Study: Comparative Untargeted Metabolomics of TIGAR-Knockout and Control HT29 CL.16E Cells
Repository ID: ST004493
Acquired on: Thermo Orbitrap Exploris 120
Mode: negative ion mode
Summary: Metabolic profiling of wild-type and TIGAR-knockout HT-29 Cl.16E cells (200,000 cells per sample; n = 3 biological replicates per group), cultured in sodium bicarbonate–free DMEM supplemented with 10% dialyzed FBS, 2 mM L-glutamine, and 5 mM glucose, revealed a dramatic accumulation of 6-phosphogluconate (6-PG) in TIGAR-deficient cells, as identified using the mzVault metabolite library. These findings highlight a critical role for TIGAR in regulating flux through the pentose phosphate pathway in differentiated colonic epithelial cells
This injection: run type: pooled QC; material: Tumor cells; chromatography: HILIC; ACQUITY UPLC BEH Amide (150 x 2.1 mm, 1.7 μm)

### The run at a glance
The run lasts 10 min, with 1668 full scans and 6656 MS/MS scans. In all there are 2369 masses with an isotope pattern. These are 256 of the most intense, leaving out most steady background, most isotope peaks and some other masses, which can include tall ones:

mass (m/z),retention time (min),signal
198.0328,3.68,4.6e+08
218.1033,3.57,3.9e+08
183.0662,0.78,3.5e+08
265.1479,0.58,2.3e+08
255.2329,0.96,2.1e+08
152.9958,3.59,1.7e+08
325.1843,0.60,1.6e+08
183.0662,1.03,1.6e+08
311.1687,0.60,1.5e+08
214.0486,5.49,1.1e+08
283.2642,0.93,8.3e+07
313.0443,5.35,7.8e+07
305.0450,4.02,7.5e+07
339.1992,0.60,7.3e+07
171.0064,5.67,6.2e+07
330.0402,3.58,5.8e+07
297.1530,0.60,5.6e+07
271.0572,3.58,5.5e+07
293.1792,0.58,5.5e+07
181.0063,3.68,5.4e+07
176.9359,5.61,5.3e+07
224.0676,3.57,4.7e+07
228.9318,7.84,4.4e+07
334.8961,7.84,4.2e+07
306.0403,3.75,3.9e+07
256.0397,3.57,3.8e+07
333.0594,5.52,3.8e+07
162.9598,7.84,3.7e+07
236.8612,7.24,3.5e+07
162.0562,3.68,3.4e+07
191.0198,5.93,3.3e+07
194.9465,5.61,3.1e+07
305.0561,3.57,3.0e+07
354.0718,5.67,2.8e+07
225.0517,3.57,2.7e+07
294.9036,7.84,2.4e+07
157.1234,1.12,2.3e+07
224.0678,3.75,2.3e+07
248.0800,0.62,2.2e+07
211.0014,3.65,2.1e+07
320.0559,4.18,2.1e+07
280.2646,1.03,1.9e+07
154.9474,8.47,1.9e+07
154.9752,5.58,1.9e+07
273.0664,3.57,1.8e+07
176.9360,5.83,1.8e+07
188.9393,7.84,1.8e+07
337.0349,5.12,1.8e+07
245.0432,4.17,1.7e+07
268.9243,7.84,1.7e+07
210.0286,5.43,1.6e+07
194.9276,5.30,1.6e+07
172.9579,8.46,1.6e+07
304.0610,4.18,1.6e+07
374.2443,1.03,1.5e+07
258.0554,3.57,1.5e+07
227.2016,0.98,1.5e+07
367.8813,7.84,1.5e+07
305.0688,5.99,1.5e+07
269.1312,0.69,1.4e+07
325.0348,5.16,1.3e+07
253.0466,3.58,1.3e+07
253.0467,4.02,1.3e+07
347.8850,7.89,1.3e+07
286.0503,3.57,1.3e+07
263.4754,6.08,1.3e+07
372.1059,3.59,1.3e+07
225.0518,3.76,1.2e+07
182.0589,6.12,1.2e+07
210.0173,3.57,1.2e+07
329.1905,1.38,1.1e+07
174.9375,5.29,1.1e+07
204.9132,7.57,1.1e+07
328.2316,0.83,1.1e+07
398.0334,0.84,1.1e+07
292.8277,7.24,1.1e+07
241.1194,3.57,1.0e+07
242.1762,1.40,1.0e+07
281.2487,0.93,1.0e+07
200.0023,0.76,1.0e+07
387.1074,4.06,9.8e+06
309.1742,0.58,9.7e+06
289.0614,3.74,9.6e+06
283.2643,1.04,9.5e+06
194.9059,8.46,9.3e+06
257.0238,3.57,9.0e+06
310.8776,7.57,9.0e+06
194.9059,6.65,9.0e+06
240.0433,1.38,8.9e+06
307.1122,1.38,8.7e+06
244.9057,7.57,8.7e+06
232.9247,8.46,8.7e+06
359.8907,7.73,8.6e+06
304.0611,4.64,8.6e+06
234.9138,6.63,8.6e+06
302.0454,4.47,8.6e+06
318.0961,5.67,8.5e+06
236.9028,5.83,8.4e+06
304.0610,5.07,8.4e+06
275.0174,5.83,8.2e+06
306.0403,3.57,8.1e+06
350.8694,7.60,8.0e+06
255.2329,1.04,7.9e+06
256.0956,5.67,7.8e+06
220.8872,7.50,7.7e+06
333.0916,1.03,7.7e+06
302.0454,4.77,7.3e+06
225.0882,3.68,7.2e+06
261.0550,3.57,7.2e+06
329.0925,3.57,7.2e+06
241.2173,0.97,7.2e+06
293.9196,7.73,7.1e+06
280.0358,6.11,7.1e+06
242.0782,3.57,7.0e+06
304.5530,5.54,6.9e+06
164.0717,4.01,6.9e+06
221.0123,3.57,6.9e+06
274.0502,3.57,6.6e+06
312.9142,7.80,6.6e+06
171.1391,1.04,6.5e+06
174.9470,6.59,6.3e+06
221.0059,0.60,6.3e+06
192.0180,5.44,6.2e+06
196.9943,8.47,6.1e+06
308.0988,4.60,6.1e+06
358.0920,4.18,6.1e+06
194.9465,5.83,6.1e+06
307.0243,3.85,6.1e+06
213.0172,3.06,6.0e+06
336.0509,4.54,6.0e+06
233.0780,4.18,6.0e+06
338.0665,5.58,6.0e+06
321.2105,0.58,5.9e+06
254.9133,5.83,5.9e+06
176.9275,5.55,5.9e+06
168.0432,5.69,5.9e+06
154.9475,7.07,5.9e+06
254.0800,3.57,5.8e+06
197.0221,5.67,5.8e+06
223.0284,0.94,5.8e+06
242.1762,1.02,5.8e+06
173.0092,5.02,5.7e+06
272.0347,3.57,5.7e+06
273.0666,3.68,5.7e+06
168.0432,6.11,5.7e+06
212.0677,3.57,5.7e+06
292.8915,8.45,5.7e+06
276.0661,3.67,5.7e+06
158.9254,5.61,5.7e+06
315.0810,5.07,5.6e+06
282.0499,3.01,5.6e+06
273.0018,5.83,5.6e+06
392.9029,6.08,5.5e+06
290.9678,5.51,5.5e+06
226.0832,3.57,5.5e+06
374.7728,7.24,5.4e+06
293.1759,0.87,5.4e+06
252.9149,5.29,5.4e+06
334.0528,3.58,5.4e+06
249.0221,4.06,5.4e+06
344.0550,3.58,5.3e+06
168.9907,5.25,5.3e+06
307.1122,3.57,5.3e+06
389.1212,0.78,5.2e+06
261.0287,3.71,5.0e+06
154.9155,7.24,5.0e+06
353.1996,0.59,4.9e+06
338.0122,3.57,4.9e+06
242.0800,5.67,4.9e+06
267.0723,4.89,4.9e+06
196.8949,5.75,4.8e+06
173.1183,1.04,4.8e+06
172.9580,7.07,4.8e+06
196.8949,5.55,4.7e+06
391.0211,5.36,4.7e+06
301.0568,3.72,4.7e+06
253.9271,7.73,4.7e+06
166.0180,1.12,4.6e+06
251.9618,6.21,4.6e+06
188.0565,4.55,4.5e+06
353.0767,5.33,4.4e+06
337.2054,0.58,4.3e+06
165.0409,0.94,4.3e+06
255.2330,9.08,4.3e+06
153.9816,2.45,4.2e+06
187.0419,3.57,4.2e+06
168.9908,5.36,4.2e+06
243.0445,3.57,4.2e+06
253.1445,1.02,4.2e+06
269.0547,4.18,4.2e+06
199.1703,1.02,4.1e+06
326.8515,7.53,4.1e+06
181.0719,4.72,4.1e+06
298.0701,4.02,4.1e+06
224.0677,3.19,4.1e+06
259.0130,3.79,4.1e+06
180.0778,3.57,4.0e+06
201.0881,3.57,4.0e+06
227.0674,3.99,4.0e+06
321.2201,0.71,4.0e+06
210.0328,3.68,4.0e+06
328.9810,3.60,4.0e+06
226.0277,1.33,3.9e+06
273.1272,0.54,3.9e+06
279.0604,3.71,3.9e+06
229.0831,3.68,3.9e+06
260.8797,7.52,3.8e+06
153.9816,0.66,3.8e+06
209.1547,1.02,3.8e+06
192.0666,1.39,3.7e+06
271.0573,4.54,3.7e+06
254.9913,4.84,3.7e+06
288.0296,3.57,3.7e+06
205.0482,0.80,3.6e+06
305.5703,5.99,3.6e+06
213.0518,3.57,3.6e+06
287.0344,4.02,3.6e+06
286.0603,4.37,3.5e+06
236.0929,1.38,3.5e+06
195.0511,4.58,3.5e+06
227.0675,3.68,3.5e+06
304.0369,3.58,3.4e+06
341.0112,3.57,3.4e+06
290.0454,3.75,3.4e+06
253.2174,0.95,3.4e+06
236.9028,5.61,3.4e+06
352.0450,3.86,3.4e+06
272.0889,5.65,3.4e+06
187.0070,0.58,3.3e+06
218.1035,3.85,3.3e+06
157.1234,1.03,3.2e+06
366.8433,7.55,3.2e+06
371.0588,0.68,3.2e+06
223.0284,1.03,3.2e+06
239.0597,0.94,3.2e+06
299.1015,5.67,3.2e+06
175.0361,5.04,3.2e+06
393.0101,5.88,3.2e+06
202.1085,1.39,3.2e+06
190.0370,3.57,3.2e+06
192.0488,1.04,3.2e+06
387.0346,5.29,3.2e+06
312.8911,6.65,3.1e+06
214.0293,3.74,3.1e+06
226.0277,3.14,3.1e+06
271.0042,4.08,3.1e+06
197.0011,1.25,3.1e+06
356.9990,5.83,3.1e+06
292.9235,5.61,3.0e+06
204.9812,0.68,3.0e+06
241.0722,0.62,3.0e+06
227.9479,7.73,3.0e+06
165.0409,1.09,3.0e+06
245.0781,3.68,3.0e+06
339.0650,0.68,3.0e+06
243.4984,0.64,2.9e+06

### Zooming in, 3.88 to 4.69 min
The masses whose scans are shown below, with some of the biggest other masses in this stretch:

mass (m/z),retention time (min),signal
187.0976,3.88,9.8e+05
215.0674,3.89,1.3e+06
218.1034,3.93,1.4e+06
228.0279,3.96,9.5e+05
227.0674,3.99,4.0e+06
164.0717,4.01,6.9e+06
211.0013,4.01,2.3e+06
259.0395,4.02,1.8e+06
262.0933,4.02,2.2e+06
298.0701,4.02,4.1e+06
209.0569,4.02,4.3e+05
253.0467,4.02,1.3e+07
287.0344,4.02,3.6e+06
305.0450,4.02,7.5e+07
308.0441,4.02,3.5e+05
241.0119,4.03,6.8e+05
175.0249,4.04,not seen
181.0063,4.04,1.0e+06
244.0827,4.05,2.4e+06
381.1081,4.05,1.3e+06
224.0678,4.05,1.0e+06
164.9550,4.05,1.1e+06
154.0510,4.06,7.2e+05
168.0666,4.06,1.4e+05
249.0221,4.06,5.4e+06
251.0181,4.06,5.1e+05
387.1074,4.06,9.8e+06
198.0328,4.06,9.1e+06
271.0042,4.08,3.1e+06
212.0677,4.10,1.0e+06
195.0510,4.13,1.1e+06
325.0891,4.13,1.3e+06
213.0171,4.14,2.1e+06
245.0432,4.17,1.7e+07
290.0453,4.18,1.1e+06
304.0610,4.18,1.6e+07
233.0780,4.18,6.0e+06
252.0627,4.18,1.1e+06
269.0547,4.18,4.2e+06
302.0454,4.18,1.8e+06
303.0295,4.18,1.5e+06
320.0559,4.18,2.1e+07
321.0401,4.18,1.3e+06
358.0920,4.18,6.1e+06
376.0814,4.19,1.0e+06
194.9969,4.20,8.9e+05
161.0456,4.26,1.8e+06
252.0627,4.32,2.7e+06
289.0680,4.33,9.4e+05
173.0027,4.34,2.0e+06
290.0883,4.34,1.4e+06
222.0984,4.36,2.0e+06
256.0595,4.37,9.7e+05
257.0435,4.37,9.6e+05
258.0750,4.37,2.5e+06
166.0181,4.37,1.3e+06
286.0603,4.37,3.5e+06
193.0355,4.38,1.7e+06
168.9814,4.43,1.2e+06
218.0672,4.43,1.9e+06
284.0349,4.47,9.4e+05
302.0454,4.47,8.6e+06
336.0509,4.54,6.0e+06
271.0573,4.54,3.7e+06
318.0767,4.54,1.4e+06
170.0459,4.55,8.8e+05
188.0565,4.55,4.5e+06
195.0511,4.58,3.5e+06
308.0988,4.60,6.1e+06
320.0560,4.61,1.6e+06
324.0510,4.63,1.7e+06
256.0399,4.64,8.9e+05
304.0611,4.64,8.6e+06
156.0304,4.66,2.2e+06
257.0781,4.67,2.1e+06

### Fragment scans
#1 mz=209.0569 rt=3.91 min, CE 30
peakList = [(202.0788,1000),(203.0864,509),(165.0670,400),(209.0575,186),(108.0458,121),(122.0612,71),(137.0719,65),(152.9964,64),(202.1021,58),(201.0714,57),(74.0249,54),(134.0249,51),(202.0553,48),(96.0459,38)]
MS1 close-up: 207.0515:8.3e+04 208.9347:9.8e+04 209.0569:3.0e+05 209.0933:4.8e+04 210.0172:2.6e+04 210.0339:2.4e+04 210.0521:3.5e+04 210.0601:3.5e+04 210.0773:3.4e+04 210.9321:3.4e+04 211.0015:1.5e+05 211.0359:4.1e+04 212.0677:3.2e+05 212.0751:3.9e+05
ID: The ion is C9H9N2O4-. Some main peaks are unassigned, so the spectrum may be mixed.

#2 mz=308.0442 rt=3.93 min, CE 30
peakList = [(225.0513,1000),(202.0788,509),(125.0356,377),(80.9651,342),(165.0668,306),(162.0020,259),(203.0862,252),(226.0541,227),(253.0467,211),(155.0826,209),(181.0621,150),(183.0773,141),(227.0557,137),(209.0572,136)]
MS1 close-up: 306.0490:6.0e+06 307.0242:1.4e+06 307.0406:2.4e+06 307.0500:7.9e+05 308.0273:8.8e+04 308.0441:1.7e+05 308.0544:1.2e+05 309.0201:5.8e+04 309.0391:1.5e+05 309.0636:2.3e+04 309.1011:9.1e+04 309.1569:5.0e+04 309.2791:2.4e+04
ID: Small ions: 125.0356 C5H5N2O2-. The spectrum may be mixed.

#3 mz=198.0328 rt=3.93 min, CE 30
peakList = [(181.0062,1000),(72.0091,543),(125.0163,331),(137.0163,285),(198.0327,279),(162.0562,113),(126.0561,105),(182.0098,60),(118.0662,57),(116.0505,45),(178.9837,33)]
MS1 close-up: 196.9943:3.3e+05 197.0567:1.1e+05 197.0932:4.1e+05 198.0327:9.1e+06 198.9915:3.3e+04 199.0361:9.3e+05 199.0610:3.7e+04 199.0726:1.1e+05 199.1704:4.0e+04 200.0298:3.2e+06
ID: The ion is C9H9ClNO2-. (p = 1.00). Class: Carboxylic acids and derivatives.
Annotated peaks: 72.0091 = C2H2NO2- | 116.0505 = C8H6N- | 118.0662 = C8H8N- | 125.0163 = C7H6Cl- | 126.0561 = C6H8NO2- | 137.0163 = C8H6Cl- | 162.0562 = C9H8NO2- | 181.0062 = C9H6ClO2- | 198.0327 = C9H9ClNO2- precursor

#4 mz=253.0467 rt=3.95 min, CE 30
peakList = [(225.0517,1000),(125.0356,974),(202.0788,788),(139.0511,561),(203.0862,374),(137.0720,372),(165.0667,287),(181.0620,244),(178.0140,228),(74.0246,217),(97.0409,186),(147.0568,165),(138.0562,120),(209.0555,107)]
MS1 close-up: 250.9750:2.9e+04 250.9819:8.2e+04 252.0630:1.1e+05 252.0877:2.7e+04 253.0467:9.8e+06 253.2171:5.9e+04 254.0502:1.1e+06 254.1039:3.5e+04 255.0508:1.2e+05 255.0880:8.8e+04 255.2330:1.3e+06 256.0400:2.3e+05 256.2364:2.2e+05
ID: Ion C10H9N2O6-, likely [M-H]- of C10H10N2O6; structure open. (p = 0.98). Class: Carboxylic acids and derivatives.
Annotated peaks: 74.0246 = C2H4NO2- | 97.0409 = C4H5N2O- | 125.0356 = C5H5N2O2- | 137.0720 = C7H9N2O- | 138.0562 = C7H8NO2- | 139.0511 = C6H7N2O2- | 147.0568 = C8H7N2O- | 165.0667 = C8H9N2O2- | 181.0620 = C8H9N2O3- | 225.0517 = C9H9N2O5-

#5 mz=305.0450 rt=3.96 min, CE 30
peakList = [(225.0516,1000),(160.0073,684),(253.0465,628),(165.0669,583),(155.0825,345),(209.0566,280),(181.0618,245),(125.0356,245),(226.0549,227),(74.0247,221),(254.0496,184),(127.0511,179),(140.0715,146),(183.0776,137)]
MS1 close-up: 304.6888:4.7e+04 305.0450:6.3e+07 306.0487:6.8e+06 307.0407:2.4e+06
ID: Best ion formula, uncertain: C10H13N2O7S-. (p = 0.81).
Annotated peaks: 74.0247 = C2H4NO2- | 125.0356 = C5H5N2O2- | 127.0511 = C5H7N2O2- | 140.0715 = C7H10NO2- | 155.0825 = C7H11N2O2- | 160.0073 = C5H6NO3S- | 165.0669 = C8H9N2O2- | 181.0618 = C8H9N2O3- | 183.0776 = C8H11N2O3- | 209.0566 = C9H9N2O4- | 225.0516 = C9H9N2O5- | 253.0465 = C10H9N2O6-

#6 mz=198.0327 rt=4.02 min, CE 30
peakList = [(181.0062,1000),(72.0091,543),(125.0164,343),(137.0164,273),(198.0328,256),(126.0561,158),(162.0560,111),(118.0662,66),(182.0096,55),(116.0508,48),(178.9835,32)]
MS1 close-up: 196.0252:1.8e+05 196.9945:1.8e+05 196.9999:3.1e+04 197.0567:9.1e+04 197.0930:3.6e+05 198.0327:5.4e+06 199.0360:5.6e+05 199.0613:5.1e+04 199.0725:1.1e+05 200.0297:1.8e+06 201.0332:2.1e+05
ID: The ion is C9H9ClNO2-. (p = 1.00). Class: Carboxylic acids and derivatives.
Annotated peaks: 72.0091 = C2H2NO2- | 116.0508 = C8H6N- | 118.0662 = C8H8N- | 125.0164 = C7H6Cl- | 126.0561 = C6H8NO2- | 137.0164 = C8H6Cl- | 162.0560 = C9H8NO2- | 181.0062 = C9H6ClO2- | 198.0328 = C9H9ClNO2- precursor

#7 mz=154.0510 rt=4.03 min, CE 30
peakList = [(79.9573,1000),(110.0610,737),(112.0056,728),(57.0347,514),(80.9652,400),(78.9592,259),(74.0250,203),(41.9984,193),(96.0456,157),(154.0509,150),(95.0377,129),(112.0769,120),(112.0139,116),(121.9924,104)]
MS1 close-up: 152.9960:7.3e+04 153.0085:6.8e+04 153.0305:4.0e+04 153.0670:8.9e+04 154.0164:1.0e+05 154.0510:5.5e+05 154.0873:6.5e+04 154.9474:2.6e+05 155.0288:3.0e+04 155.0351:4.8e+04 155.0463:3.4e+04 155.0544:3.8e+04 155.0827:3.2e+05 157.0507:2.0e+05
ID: Ion C7H8NO3-, likely [M-H]- of C7H9NO3; structure open.

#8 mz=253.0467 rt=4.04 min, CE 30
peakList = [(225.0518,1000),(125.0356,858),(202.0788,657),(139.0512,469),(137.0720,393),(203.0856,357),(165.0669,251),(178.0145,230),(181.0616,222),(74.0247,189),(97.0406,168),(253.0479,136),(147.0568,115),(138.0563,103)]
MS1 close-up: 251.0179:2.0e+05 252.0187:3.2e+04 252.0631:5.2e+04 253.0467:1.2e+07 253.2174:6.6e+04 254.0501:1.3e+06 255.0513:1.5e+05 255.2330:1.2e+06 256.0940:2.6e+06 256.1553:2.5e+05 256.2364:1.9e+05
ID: Elutes with scan 5, whose fragments include this mass, so it may be a piece formed before the scan. Going by this scan only: Ion C10H9N2O6-, likely [M-H]- of C10H10N2O6; structure open. (p = 0.98). Class: Carboxylic acids and derivatives.
Annotated peaks: 74.0247 = C2H4NO2- | 97.0406 = C4H5N2O- | 125.0356 = C5H5N2O2- | 137.0720 = C7H9N2O- | 138.0563 = C7H8NO2- | 139.0512 = C6H7N2O2- | 147.0568 = C8H7N2O- | 165.0669 = C8H9N2O2- | 181.0616 = C8H9N2O3- | 225.0518 = C9H9N2O5- | 253.0479 = C10H9N2O6- precursor

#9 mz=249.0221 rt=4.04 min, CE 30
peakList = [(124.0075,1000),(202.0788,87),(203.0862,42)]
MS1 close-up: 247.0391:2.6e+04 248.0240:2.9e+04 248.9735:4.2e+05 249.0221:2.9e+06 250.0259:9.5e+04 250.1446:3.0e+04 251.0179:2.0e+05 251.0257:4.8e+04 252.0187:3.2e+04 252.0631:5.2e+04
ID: The ion is C4H13N2O6S2-. (p = 0.97).
Annotated peaks: 124.0075 = C2H6NO3S-

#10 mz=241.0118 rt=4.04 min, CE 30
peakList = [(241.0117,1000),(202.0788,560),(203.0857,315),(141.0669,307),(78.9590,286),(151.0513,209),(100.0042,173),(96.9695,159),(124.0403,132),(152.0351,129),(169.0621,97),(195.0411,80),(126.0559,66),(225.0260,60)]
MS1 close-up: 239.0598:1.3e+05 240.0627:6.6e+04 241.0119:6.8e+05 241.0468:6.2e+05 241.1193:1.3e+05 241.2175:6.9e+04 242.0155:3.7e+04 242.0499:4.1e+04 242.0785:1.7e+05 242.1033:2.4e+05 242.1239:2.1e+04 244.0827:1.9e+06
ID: Best ion formula, uncertain: C6H10O8P-. Some main peaks are unassigned, so the spectrum may be mixed. The spectrum may be mixed.

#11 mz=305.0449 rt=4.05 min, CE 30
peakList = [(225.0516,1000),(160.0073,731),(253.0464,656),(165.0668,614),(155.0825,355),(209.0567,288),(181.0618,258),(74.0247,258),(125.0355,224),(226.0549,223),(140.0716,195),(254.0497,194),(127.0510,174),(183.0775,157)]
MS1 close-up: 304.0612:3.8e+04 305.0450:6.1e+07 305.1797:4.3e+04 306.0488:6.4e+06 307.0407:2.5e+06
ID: Best ion formula, uncertain: C10H13N2O7S-. (p = 0.81).
Annotated peaks: 74.0247 = C2H4NO2- | 125.0355 = C5H5N2O2- | 127.0510 = C5H7N2O2- | 140.0716 = C7H10NO2- | 155.0825 = C7H11N2O2- | 160.0073 = C5H6NO3S- | 165.0668 = C8H9N2O2- | 181.0618 = C8H9N2O3- | 183.0775 = C8H11N2O3- | 209.0567 = C9H9N2O4- | 225.0516 = C9H9N2O5- | 253.0464 = C10H9N2O6-

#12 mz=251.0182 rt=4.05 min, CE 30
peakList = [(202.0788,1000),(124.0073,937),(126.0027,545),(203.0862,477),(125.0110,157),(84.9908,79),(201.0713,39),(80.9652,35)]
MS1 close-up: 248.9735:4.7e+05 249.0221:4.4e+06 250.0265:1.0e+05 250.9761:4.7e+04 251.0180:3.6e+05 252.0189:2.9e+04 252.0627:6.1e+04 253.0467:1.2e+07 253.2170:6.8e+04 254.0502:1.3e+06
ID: Best ion formula, uncertain: C4H13N2O6S2-. The selected precursor is its M+2 isotope peak.

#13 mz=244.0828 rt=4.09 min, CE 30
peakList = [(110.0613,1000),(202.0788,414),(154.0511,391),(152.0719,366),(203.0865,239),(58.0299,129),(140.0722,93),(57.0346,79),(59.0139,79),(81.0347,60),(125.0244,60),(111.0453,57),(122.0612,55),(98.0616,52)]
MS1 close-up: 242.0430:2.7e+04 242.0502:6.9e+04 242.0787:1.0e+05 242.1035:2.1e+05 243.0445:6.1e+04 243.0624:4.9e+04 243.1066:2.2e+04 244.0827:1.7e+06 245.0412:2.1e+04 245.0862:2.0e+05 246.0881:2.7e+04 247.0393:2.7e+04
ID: Ion C10H14NO6-, likely [M-H]- of C10H15NO6; structure open. (p = 0.86).
Annotated peaks: 57.0346 = C3H5O- | 58.0299 = C2H4NO- | 59.0139 = C2H3O2- | 81.0347 = C5H5O- | 98.0616 = C5H8NO- | 110.0613 = C6H8NO- | 111.0453 = C6H7O2- | 122.0612 = C7H8NO- | 125.0244 = C6H5O3- | 140.0722 = C7H10NO2- | 152.0719 = C8H10NO2- | 154.0511 = C7H8NO3-

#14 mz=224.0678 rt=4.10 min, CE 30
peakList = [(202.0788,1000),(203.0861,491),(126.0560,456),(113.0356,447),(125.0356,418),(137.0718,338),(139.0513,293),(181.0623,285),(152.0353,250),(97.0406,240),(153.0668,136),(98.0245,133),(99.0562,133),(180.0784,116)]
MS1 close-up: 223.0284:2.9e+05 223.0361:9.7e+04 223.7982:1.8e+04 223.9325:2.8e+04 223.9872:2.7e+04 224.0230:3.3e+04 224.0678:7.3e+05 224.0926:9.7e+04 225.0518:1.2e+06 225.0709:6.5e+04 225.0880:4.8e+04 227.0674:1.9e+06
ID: Best ion formula, uncertain: C9H10N3O4-. (p = 0.53).
Annotated peaks: 97.0406 = C4H5N2O- | 98.0245 = C4H4NO2- | 99.0562 = C4H7N2O- | 113.0356 = C4H5N2O2- | 125.0356 = C5H5N2O2- | 126.0560 = C6H8NO2- | 137.0718 = C7H9N2O- | 139.0513 = C6H7N2O2- | 152.0353 = C7H6NO3- | 153.0668 = C7H9N2O2- | 180.0784 = C8H10N3O2- | 181.0623 = C8H9N2O3-

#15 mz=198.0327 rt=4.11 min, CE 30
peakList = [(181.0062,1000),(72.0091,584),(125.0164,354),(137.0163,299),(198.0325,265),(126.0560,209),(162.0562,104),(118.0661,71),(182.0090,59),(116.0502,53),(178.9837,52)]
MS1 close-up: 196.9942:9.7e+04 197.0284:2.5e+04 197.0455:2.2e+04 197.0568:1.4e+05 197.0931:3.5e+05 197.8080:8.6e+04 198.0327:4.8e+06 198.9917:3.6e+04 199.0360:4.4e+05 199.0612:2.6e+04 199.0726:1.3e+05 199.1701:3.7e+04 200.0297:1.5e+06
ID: Ion C9H9ClNO2-, likely [M-H]- of C9H10ClNO2; structure open. (p = 0.99). Class: Carboxylic acids and derivatives.
Annotated peaks: 72.0091 = C2H2NO2- | 116.0502 = C8H6N- | 118.0661 = C8H8N- | 125.0164 = C7H6Cl- | 126.0560 = C6H8NO2- | 137.0163 = C8H6Cl- | 162.0562 = C9H8NO2- | 181.0062 = C9H6ClO2- | 198.0325 = C9H9ClNO2- precursor
Candidates for C9H10ClNO2 [M-H]-, with the chance of each: 2-Chloro-phenylalanine, NC(Cc1ccccc1Cl)C(=O)O 0.58 | 3-chloro-phenylalanine, NC(Cc1cccc(Cl)c1)C(=O)O 0.04 | none of these 0.38

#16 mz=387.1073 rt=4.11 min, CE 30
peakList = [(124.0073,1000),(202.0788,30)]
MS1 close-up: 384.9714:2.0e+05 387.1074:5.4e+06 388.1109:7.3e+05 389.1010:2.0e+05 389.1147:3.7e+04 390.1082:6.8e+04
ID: Candidate ion formulas, none certain: C14H20N4O7P- 0.22.

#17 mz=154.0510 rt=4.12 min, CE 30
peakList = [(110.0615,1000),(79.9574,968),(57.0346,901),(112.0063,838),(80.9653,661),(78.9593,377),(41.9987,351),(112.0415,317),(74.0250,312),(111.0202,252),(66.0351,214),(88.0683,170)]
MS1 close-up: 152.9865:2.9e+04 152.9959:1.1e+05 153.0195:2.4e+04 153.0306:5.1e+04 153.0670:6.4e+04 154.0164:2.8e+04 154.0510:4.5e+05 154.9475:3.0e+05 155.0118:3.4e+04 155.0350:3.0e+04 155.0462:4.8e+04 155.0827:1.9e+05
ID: Comes out with scan 13, whose fragments include this mass, so it may be a piece formed before the scan. Without that clue: Ion C7H8NO3-, likely [M-H]- of C7H9NO3; structure open.

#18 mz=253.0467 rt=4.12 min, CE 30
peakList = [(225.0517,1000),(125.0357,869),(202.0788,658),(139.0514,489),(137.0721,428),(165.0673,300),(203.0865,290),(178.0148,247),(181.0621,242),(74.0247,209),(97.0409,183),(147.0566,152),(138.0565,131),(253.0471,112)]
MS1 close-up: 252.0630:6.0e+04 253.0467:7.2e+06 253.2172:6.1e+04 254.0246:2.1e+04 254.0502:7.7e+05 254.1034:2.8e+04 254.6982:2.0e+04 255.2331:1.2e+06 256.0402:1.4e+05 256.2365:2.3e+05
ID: Appears at about the same time as scan 5, which has this ion among its fragments, so it may be a piece broken off in the ion source. From this scan alone: The ion is C10H9N2O6-. (p = 0.99).
Annotated peaks: 74.0247 = C2H4NO2- | 97.0409 = C4H5N2O- | 125.0357 = C5H5N2O2- | 137.0721 = C7H9N2O- | 138.0565 = C7H8NO2- | 139.0514 = C6H7N2O2- | 147.0566 = C8H7N2O- | 165.0673 = C8H9N2O2- | 181.0621 = C8H9N2O3- | 225.0517 = C9H9N2O5- | 253.0471 = C10H9N2O6- precursor

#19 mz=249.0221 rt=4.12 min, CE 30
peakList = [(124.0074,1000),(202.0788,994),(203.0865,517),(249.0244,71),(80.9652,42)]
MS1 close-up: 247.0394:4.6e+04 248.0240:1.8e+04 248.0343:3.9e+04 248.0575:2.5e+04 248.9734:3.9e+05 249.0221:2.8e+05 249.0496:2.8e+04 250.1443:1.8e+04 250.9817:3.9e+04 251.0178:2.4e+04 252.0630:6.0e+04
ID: The ion is C4H13N2O6S2-. The spectrum may be mixed.

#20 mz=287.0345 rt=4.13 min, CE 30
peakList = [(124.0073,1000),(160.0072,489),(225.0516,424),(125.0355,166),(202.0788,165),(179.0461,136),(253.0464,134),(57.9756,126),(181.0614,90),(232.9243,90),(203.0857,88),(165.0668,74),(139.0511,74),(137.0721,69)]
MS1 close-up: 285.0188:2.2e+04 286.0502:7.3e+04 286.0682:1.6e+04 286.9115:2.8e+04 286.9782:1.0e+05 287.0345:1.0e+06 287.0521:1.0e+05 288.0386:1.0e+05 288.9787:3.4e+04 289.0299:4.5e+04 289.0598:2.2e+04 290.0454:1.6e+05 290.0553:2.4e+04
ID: Ion C10H11N2O6S-, likely [M-H]- of C10H12N2O6S; structure open. (p = 0.80).
Annotated peaks: 57.9756 = CNS- | 124.0073 = C2H6NO3S- | 125.0355 = C5H5N2O2- | 137.0721 = C7H9N2O- | 139.0511 = C6H7N2O2- | 160.0072 = C5H6NO3S- | 165.0668 = C8H9N2O2- | 179.0461 = C8H7N2O3- | 181.0614 = C8H9N2O3- | 225.0516 = C9H9N2O5- | 253.0464 = C10H9N2O6-

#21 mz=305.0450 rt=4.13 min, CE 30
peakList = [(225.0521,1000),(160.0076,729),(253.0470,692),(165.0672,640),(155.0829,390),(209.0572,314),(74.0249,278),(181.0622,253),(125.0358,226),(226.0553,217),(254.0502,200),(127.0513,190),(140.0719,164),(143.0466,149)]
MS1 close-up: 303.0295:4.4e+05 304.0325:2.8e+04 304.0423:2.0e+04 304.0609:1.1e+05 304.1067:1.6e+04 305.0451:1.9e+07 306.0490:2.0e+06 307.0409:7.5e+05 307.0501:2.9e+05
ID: Best ion formula, uncertain: C10H13N2O7S-. (p = 0.81).
Annotated peaks: 74.0249 = C2H4NO2- | 125.0358 = C5H5N2O2- | 127.0513 = C5H7N2O2- | 140.0719 = C7H10NO2- | 143.0466 = C5H7N2O3- | 155.0829 = C7H11N2O2- | 160.0076 = C5H6NO3S- | 165.0672 = C8H9N2O2- | 181.0622 = C8H9N2O3- | 209.0572 = C9H9N2O4- | 225.0521 = C9H9N2O5- | 253.0470 = C10H9N2O6-

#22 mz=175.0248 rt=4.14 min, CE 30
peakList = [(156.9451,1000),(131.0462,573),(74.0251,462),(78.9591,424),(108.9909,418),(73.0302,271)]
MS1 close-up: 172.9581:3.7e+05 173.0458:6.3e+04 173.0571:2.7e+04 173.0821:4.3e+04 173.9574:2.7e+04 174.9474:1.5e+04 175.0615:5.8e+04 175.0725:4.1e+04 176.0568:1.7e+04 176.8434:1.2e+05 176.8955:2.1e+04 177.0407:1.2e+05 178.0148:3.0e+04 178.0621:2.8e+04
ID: The ion is C6H7O6-. A better scan would help confirm this. Some main peaks are unassigned, so the spectrum may be mixed.

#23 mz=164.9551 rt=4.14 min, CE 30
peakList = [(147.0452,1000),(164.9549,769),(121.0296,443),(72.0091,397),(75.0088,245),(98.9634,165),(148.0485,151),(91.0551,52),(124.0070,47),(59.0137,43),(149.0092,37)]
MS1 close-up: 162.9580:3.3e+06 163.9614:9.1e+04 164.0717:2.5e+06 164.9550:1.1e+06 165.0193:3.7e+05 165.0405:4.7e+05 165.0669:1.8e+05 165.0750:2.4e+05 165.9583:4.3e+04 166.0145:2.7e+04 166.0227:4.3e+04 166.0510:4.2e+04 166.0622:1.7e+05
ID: No annotation. The spectrum may be mixed.

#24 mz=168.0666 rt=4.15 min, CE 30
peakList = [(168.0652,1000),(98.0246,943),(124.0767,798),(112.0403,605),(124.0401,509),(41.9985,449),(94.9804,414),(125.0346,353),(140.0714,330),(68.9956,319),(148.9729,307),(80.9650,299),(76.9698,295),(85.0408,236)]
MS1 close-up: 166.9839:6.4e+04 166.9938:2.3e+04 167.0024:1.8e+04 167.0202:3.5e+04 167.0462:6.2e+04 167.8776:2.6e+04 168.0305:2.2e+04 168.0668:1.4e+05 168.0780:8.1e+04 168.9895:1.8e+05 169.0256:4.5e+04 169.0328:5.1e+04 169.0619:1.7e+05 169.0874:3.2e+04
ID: Best ion formula, uncertain: C8H10NO3-. (p = 0.81) The spectrum may be mixed.
Annotated peaks: 41.9985 = CNO- | 98.0246 = C4H4NO2- | 112.0403 = C5H6NO2- | 124.0401 = C6H6NO2- | 124.0767 = C7H10NO- | 140.0714 = C7H10NO2- | 168.0652 = C8H10NO3- precursor

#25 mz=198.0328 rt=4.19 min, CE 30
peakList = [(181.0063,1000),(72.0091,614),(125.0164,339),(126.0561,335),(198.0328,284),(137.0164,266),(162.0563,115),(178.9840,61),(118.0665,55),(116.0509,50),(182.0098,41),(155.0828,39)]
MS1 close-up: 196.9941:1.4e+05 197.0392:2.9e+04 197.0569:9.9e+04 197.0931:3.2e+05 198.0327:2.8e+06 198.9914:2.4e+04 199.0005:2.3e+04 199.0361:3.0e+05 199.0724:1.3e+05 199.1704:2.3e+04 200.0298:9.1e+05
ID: Ion C9H9ClNO2-, likely [M-H]- of C9H10ClNO2; structure open. (p = 0.99). Class: Carboxylic acids and derivatives.
Annotated peaks: 72.0091 = C2H2NO2- | 116.0509 = C8H6N- | 118.0665 = C8H8N- | 125.0164 = C7H6Cl- | 126.0561 = C6H8NO2- | 137.0164 = C8H6Cl- | 162.0563 = C9H8NO2- | 181.0063 = C9H6ClO2- | 198.0328 = C9H9ClNO2- precursor
Candidates for C9H10ClNO2 [M-H]-, with the chance of each: 2-Chloro-phenylalanine, NC(Cc1ccccc1Cl)C(=O)O 0.59 | 3-chloro-phenylalanine, NC(Cc1cccc(Cl)c1)C(=O)O 0.04 | none of these 0.37

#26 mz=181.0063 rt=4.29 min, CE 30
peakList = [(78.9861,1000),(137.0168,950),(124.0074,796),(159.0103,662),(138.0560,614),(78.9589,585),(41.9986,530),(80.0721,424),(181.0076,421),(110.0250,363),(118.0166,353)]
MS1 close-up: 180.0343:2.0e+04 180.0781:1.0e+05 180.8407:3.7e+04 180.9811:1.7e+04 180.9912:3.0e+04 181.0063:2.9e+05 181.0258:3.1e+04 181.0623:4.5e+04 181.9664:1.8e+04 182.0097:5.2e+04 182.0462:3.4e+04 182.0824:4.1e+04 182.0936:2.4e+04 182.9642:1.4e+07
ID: Best ion formula, uncertain: C9H6ClO2-.

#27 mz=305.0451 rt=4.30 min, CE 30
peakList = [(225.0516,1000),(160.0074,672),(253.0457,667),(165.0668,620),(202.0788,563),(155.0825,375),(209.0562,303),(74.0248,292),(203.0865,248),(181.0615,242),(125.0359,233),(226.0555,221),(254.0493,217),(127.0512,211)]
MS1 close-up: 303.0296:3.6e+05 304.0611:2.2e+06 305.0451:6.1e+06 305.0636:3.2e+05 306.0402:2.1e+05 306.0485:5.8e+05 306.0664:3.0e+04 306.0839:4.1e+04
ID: Best ion formula, uncertain: C10H13N2O7S-. (p = 0.81).
Annotated peaks: 74.0248 = C2H4NO2- | 125.0359 = C5H5N2O2- | 127.0512 = C5H7N2O2- | 155.0825 = C7H11N2O2- | 160.0074 = C5H6NO3S- | 165.0668 = C8H9N2O2- | 181.0615 = C8H9N2O3- | 209.0562 = C9H9N2O4- | 225.0516 = C9H9N2O5- | 253.0457 = C10H9N2O6-

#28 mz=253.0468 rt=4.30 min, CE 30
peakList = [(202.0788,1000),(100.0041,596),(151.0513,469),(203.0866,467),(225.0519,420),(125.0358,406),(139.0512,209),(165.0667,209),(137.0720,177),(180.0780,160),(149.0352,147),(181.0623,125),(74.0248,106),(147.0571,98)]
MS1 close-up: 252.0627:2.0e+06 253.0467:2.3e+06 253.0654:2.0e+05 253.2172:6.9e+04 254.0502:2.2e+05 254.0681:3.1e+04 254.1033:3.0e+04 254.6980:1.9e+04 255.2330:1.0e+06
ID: This mass peaks at the same time as that of scan 5, which has this ion among its fragments, so it may be a piece broken off in the ion source. From this scan alone: Ion C10H9N2O6-, likely [M-H]- of C10H10N2O6; structure open. A better scan would help confirm this. (p = 0.92).
Annotated peaks: 74.0248 = C2H4NO2- | 100.0041 = C3H2NO3- | 125.0358 = C5H5N2O2- | 137.0720 = C7H9N2O- | 139.0512 = C6H7N2O2- | 147.0571 = C8H7N2O- | 149.0352 = C7H5N2O2- | 151.0513 = C7H7N2O2- | 165.0667 = C8H9N2O2- | 181.0623 = C8H9N2O3- | 225.0519 = C9H9N2O5-

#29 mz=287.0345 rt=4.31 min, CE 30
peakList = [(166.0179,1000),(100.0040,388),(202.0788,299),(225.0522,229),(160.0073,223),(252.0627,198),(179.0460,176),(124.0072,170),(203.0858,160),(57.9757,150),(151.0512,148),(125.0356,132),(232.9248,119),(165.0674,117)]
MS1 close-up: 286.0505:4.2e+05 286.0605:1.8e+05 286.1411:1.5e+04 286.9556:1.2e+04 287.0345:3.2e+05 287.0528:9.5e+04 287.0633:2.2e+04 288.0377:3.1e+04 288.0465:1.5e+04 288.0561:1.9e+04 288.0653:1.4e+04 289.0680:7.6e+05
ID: Ion C10H11N2O6S-, likely [M-H]- of C10H12N2O6S; structure open. A better scan would help confirm this. (p = 0.76).
Annotated peaks: 57.9757 = CNS- | 100.0040 = C3H2NO3- | 124.0072 = C2H6NO3S- | 125.0356 = C5H5N2O2- | 151.0512 = C7H7N2O2- | 160.0073 = C5H6NO3S- | 165.0674 = C8H9N2O2- | 166.0179 = C4H8NO4S- | 179.0460 = C8H7N2O3- | 225.0522 = C9H9N2O5-

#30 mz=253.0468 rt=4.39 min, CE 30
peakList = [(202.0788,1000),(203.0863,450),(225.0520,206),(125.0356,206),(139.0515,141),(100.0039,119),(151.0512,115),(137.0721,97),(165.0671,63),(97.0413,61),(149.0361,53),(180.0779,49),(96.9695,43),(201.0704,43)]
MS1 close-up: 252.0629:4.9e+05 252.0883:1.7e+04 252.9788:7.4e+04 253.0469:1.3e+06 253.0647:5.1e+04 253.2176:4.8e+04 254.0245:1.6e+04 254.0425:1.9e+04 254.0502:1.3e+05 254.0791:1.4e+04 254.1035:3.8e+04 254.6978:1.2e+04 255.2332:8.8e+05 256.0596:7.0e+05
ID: This mass peaks at the same time as that of scan 5, which has this ion among its fragments, so it may be a piece broken off in the ion source. Going by this scan only: The ion is C10H9N2O6-. A better scan would help confirm this. Some main peaks are unassigned, so the spectrum may be mixed.

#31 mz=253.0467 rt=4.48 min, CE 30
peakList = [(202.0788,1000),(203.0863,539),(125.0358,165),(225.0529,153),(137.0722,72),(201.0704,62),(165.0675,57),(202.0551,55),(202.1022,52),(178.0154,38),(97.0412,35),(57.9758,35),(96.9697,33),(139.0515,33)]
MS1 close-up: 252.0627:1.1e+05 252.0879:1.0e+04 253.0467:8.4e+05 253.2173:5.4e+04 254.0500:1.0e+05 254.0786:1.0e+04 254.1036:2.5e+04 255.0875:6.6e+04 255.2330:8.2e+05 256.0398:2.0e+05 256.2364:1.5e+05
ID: This mass peaks at the same time as that of scan 5, which has this ion among its fragments, so it may be a piece formed before the scan. Going by this scan only: The ion is C10H9N2O6-. A better scan would help confirm this. Some main peaks are unassigned, so the spectrum may be mixed.

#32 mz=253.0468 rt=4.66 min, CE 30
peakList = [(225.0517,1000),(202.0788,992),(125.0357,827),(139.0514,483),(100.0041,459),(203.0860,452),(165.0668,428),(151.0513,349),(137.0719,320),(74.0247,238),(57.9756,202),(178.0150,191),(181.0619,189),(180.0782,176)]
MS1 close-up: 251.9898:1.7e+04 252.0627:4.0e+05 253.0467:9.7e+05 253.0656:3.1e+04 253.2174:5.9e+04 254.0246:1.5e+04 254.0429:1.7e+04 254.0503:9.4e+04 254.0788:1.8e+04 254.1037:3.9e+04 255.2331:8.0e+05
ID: This mass peaks at the same time as that of scan 5, which has this ion among its fragments, so it may be a piece broken off in the ion source. Going by this scan only: Ion C10H9N2O6-, likely [M-H]- of C10H10N2O6; structure open. (p = 0.97). Class: Carboxylic acids and derivatives.
Annotated peaks: 74.0247 = C2H4NO2- | 100.0041 = C3H2NO3- | 125.0357 = C5H5N2O2- | 137.0719 = C7H9N2O- | 139.0514 = C6H7N2O2- | 151.0513 = C7H7N2O2- | 165.0668 = C8H9N2O2- | 181.0619 = C8H9N2O3- | 225.0517 = C9H9N2O5-

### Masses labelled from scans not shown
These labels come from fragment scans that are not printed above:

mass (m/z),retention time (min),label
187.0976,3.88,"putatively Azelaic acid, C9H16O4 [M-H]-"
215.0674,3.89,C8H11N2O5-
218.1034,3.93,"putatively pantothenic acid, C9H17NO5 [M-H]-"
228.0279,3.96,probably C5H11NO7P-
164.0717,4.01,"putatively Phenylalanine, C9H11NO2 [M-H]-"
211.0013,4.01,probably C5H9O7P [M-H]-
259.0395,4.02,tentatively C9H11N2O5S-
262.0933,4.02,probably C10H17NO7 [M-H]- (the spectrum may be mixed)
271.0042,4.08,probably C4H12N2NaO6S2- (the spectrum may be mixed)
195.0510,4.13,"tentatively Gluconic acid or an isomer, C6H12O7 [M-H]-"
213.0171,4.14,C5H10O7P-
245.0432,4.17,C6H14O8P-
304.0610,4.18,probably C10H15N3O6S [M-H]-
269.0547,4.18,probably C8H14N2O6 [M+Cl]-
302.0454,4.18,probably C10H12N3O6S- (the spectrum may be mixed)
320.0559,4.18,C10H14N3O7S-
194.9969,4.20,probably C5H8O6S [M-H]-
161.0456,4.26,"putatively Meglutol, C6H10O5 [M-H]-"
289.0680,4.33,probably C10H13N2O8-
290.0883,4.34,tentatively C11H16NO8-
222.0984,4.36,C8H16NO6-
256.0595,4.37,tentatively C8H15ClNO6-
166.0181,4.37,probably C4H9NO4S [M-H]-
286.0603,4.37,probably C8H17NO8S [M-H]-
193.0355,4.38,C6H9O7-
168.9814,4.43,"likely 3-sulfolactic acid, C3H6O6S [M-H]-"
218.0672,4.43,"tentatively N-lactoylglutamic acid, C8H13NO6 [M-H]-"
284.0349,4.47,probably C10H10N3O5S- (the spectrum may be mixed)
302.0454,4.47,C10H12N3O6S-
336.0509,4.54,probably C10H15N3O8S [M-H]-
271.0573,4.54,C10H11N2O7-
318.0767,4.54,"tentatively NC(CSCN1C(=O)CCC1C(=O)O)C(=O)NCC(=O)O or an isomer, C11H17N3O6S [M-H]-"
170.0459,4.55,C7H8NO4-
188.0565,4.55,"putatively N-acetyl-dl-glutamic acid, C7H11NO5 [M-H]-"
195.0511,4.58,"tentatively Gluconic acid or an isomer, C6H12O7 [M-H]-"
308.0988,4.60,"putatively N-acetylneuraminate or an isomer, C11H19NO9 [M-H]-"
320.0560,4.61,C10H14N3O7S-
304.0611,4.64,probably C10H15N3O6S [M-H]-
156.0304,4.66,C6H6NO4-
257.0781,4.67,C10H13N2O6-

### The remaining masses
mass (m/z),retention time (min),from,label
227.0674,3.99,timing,probably [M+NO3]- of the molecule that gives 164.0717 (putatively Phenylalanine)
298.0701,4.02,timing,probably [M+Cl]- of the molecule that gives 262.0933 (C10H17NO7)
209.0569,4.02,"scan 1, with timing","C9H9N2O4-, probably an in-source fragment of the molecule that gives 305.0450 (tentatively C10H13N2O7S-)"
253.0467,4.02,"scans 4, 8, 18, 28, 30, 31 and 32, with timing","C10H9N2O6-, probably an in-source fragment of the molecule that gives 305.0450 (tentatively C10H13N2O7S-)"
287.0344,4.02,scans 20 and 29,probably C10H12N2O6S [M-H]-
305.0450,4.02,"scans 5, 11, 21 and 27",tentatively C10H13N2O7S-
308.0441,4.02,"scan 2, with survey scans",probably an isotope peak of 305.0450
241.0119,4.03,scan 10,tentatively C6H10O8P- (the spectrum may be mixed)
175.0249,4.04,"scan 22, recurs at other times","probably C6H7O6- (the spectrum may be mixed) (not in the survey scan, so doubtful) (perhaps background, or a peak's tail)"
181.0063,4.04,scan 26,tentatively C9H6ClO2-
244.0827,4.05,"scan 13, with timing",probably [M-H-H2O]- of the molecule that gives 262.0933 (C10H17NO7)
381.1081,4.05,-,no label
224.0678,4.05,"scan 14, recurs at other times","tentatively C9H10N3O4- (perhaps background, or a peak's tail)"
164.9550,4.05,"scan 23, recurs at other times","no label (perhaps background, or a peak's tail)"
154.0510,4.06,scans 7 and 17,probably C7H9NO3 [M-H]-
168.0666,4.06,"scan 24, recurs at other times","tentatively C8H10NO3- (the spectrum may be mixed) (perhaps background, or a peak's tail)"
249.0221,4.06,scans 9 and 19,C4H13N2O6S2-
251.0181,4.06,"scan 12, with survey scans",probably an isotope peak of 249.0221
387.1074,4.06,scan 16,no label
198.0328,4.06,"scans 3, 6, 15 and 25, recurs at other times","probably C9H10ClNO2 [M-H]- (perhaps background, or a peak's tail)"
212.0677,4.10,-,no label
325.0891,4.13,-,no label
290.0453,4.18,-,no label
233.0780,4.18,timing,probably [M-H]- of the molecule that gives 269.0547 (C8H14N2O6)
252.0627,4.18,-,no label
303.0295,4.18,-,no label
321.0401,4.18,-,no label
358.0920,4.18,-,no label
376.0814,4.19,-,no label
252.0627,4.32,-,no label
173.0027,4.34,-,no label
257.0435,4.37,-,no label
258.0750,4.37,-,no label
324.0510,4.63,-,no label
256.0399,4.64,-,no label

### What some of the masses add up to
- At 4.01 min, 2 masses probably come from one molecule, putatively Phenylalanine (C9H11NO2): 164.0717 [M-H]- and 227.0674 [M+NO3]-.
- At 4.02 min, 3 masses probably come from one molecule, C10H17NO7: 262.0933 [M-H]-, 298.0701 [M+Cl]- and 244.0827 [M-H-H2O]-.
- At 4.18 min, 2 masses probably come from one molecule, C8H14N2O6: 269.0547 [M+Cl]- and 233.0780 [M-H]-.